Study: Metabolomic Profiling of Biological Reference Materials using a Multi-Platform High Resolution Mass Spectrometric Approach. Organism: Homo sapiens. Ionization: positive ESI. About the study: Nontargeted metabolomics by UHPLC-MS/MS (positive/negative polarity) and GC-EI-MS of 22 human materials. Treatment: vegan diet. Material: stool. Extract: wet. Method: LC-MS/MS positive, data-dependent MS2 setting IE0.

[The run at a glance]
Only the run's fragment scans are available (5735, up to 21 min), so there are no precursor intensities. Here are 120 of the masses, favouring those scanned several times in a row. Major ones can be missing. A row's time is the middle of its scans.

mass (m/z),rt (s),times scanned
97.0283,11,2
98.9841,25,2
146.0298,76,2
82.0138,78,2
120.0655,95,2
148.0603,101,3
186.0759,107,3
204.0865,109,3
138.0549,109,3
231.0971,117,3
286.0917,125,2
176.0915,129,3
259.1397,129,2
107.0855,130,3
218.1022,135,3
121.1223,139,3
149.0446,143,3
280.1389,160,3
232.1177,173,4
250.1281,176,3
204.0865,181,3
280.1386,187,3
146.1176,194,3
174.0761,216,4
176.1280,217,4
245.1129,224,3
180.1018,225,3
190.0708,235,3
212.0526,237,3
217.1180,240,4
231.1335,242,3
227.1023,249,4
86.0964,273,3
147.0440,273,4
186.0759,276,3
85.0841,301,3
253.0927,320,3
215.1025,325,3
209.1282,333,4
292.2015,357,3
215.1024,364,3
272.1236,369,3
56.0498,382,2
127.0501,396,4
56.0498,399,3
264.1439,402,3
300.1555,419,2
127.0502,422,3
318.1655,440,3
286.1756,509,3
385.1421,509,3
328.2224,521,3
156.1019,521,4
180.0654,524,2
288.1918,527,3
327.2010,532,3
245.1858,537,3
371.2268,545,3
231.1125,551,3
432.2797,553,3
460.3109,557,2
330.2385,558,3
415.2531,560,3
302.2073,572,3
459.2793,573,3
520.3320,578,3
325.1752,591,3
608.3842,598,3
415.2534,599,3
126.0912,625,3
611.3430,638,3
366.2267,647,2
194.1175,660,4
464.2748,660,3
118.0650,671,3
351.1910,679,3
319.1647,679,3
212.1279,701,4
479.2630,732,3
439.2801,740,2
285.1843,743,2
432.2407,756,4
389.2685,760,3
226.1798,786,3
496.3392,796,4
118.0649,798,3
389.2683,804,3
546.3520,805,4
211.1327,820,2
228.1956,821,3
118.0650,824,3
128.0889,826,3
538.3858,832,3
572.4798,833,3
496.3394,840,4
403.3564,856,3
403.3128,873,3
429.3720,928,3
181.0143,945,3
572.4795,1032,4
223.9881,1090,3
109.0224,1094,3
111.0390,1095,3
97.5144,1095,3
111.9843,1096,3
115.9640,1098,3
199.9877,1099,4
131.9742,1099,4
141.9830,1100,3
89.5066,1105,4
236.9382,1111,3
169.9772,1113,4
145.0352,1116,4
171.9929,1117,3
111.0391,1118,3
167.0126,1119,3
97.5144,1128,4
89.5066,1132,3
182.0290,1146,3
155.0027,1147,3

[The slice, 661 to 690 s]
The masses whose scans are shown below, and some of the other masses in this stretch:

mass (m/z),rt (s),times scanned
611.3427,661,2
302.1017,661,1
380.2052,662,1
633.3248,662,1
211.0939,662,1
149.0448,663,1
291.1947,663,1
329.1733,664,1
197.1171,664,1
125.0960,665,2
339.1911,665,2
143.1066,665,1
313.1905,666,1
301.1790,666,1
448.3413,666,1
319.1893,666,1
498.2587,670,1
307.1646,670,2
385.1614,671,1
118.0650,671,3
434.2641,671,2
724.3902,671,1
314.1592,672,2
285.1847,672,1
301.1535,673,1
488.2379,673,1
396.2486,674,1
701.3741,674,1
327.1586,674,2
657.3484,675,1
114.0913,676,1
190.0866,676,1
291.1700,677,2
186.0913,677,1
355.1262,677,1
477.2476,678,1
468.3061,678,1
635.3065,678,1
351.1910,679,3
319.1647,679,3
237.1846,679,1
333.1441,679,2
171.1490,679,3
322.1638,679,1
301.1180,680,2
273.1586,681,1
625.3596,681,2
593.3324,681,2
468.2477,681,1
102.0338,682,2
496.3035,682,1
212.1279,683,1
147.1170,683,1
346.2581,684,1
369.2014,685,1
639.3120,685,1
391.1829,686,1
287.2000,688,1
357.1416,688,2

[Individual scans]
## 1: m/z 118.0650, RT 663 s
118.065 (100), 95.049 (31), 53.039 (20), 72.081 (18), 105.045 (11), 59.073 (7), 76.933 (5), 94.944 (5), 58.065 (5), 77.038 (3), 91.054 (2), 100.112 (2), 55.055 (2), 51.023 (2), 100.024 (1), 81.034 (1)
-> Fragment formulas: 91.054 C7H7+, 77.038 C6H5+, 53.039 C4H5+, 51.023 C4H3+. Composition C8H8N+; not identified further.

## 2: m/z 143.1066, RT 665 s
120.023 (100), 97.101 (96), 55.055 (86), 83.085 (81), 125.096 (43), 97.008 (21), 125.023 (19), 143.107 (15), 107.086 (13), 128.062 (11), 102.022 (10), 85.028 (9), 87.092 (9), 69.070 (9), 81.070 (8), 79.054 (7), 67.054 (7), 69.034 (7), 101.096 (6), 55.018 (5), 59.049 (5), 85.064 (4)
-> Assigned ions: 97.101 C7H13+, 83.085 C6H11+, 55.055 C4H7+. C8H15O2+; most likely C8H14O2 as [M+H]+. No structure assigned.
Chance of each structure for C8H14O2 [M+H]+:
  CCCC1CCCC(=O)O1 (0.07)
  gamma-Octanolactone, CCCCC1CCC(=O)O1 (0.04)
  something else (0.89)

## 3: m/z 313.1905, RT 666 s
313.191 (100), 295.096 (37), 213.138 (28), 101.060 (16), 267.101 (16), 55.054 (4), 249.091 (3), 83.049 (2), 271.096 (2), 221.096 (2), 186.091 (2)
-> Low-mass fragments fit 101.060 C5H9O2+, 83.049 C5H7O+, 55.054 C4H7+.

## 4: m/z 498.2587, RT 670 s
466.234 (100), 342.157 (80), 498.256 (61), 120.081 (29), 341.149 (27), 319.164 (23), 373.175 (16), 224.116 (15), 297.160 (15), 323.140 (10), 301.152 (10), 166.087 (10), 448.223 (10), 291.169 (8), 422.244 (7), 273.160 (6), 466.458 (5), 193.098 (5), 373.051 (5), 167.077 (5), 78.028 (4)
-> Tentative formulas, best first: C27H36N3O6+ 0.25. Mass differences fit CH4O to 466.234. Low-mass fragments fit 166.087 C9H12NO2+, 120.081 C8H10N+. Commonly read as 120.081 (phenylalanine immonium), though other structures fit.

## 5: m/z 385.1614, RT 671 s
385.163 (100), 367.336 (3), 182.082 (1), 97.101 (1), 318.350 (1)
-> Best ion formula, uncertain: C20H26NaO6+. Another ion of the same compound would help confirm this.

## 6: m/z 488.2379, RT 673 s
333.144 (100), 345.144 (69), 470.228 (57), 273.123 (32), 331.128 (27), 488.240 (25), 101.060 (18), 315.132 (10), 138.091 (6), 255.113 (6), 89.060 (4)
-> Tentative formulas, best first: C25H34N3O7+ 0.50. If right, neutral C25H33N3O7, [M+H]+. Assuming C25H34N3O7+: fragments: 470.228 C25H32N3O6+, 345.144 C18H21N2O5+, 333.144 C17H21N2O5+, 331.128 C17H19N2O5+, 273.123 C15H17N2O3+, 101.060 C5H9O2+. Mass differences fit H2O to 470.228.

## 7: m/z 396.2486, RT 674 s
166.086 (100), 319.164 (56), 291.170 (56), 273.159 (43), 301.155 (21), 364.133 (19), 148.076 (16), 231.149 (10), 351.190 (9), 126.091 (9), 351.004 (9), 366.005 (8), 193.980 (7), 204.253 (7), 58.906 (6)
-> Tentative formulas, best first: C20H34N3O5+ 0.65. If right, neutral C20H33N3O5, [M+H]+. Assuming C20H34N3O5+: assigned ions: 319.164 C17H23N2O4+, 166.086 C9H12NO2+.

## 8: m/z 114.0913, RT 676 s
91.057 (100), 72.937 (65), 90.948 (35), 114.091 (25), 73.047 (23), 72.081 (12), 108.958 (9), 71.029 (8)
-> Composition C6H12NO+; not identified further. Another ion of the same compound would help confirm this. Some main peaks are unassigned, so the spectrum may be mixed.

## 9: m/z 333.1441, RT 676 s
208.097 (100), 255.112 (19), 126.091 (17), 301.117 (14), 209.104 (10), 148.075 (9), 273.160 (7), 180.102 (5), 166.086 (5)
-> Composition C17H21N2O5+; not identified further. A better scan would help confirm this.

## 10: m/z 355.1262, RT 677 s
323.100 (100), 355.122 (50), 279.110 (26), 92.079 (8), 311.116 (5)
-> Tentative formulas, best first: C17H20N2NaO5+ 0.12. Mass differences fit CH4O to 323.100.

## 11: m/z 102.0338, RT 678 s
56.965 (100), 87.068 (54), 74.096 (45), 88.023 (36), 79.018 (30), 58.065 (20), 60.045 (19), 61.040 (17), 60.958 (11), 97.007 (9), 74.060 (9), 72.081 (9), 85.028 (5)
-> Not annotated.

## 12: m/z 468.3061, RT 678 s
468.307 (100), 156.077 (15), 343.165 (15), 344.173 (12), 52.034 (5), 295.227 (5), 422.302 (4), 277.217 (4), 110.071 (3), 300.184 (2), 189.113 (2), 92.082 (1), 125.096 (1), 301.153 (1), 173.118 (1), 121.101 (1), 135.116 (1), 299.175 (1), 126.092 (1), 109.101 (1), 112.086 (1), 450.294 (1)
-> Peaks explained: 422.302 C23H40N3O4+, 295.227 C18H31O3+, 277.217 C18H29O2+, 156.077 C6H10N3O2+. Best ion formula, uncertain: C24H42N3O6+.

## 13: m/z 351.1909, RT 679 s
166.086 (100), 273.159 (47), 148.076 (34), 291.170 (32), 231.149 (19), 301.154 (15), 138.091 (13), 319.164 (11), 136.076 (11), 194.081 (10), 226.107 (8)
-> Fragments: 273.159 C16H21N2O2+, 166.086 C9H12NO2+. Best ion formula, uncertain: C18H27N2O5+.

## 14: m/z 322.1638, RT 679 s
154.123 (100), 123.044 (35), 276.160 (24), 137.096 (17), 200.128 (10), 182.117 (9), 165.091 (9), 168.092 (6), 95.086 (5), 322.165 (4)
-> Tentative formulas, best first: C17H24NO5+ 0.63. If right, neutral C17H23NO5, [M+H]+. Assuming C17H24NO5+: assigned product ions: 276.160 C16H22NO3+, 154.123 C9H16NO+, 123.044 C7H7O2+.

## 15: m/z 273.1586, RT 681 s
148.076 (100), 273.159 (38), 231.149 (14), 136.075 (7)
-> Best ion formula, uncertain: C16H21N2O2+. Another ion of the same compound would help confirm this.

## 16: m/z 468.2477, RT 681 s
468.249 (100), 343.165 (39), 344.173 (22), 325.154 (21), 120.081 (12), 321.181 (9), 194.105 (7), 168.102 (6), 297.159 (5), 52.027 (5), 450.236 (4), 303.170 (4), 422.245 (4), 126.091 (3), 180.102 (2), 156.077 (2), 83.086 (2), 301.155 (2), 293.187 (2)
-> Tentative formulas, best first: C26H34N3O5+ 0.29. Low-mass fragments fit 126.091 C7H12NO+, 120.081 C8H10N+. Commonly read as 120.081 (phenylalanine immonium), though other structures fit.

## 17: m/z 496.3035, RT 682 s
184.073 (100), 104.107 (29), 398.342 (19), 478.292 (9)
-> Probably PC 15:0, C23H46NO8P, as [M+H]+. A better scan would help confirm this.

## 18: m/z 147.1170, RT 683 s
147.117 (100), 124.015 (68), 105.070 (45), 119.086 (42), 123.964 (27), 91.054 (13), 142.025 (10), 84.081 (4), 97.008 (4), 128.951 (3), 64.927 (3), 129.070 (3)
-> Composition C11H15+; not identified further. A better scan would help confirm this.

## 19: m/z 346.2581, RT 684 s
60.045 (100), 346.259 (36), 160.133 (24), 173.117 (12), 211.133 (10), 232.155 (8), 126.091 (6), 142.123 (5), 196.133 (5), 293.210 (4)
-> Tentative formulas, best first: C18H36NO5+ 0.68. Assuming C18H36NO5+: assigned product ions: 232.155 C11H22NO4+, 173.117 C9H17O3+, 160.133 C8H18NO2+, 142.123 C8H16NO+, 126.091 C7H12NO+, 60.045 C2H6NO+.

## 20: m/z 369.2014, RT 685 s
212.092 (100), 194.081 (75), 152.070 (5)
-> Tentative formulas, best first: C18H29N2O6+ 0.80. If right, neutral C18H28N2O6, [M+H]+. Assuming C18H29N2O6+: peaks explained: 212.092 C10H14NO4+, 194.081 C10H12NO3+, 152.070 C8H10NO2+.

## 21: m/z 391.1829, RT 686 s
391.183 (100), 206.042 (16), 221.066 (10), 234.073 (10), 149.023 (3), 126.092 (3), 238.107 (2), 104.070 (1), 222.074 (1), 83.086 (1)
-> Low-mass fragments fit 126.092 C7H12NO+, 104.070 C4H10NO2+.

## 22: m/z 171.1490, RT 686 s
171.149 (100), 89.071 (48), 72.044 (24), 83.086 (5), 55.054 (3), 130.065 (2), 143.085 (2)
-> Assigned ions: 89.071 C3H9N2O+, 72.044 C3H6NO+. C9H19N2O+; most likely C9H18N2O as [M+H]+. No structure assigned.
Chance of each structure for C9H18N2O [M+H]+:
  3-Cyclohexyl-1,1-dimethylurea, CN(C)C(=O)NC1CCCCC1 (0.28)
  something else (0.72)

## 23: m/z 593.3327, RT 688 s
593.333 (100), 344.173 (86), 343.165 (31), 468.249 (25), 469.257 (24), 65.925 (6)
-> Assigned ions: 468.249 C26H34N3O5+, 343.165 C19H23N2O4+. C33H45N4O6+; most likely C33H44N4O6 as [M+H]+. No structure assigned. Likely class: Tetrapyrroles and derivatives.
Chance of each structure for C33H44N4O6 [M+H]+:
  CCC1=C(C)C(Cc2[nH]c(C=C3N=C(CC4NC(=O)C(C)C4CC)C(C)=C3CCC(=O)O)c(CCC(=O)O)c2C)NC1=O (in silico) (0.16)
  something else (0.84)

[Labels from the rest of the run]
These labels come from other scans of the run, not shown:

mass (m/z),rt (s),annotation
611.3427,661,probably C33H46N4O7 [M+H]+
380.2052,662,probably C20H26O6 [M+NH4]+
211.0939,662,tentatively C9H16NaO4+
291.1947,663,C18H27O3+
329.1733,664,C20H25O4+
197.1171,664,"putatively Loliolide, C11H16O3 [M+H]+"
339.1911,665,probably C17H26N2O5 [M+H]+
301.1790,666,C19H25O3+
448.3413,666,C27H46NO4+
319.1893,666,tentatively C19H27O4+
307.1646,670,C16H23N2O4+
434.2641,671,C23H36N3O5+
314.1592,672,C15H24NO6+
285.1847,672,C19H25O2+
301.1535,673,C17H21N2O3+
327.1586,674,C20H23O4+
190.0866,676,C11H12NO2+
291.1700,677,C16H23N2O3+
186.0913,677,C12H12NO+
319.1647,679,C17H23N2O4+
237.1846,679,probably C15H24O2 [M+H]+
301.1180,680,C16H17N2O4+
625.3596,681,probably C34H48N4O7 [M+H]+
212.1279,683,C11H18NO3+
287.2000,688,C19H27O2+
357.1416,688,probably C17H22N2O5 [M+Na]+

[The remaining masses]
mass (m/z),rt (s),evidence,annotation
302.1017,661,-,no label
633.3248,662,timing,probably [M+Na]+ of the molecule that gives 611.3427 (C33H46N4O7)
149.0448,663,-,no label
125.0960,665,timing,probably [M+H-H2O]+ of the molecule that gives 143.1066 (C8H14O2)
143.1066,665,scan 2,probably C8H14O2 [M+H]+
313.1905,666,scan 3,no label
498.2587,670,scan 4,no label
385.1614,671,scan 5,tentatively C20H26NaO6+
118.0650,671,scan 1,probably C8H8N+
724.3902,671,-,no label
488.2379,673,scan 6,no label
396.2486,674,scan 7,no label
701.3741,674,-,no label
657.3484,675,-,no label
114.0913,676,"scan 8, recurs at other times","probably C6H12NO+ (the spectrum may be mixed) (perhaps background, or a peak's tail)"
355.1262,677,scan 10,no label
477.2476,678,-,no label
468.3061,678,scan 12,tentatively C24H42N3O6+
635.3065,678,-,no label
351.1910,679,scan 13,tentatively C18H27N2O5+
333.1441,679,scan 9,probably C17H21N2O5+
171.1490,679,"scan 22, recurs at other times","probably C9H18N2O [M+H]+ (perhaps background, or a peak's tail)"
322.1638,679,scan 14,no label
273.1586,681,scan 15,tentatively C16H21N2O2+
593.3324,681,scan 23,probably C33H44N4O6 [M+H]+
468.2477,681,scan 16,no label
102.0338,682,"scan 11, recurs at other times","no label (perhaps background, or a peak's tail)"
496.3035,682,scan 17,"likely PC 15:0, C23H46NO8P [M+H]+"
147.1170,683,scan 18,probably C11H15+
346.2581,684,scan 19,no label
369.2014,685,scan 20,no label
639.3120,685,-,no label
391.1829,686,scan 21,no label

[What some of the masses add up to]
- At 661 s, 2 masses probably come from one molecule, C33H46N4O7: 611.3427 [M+H]+ and 633.3248 [M+Na]+.
- At 665 s, 2 masses probably come from one molecule, C8H14O2: 143.1066 [M+H]+ and 125.0960 [M+H-H2O]+.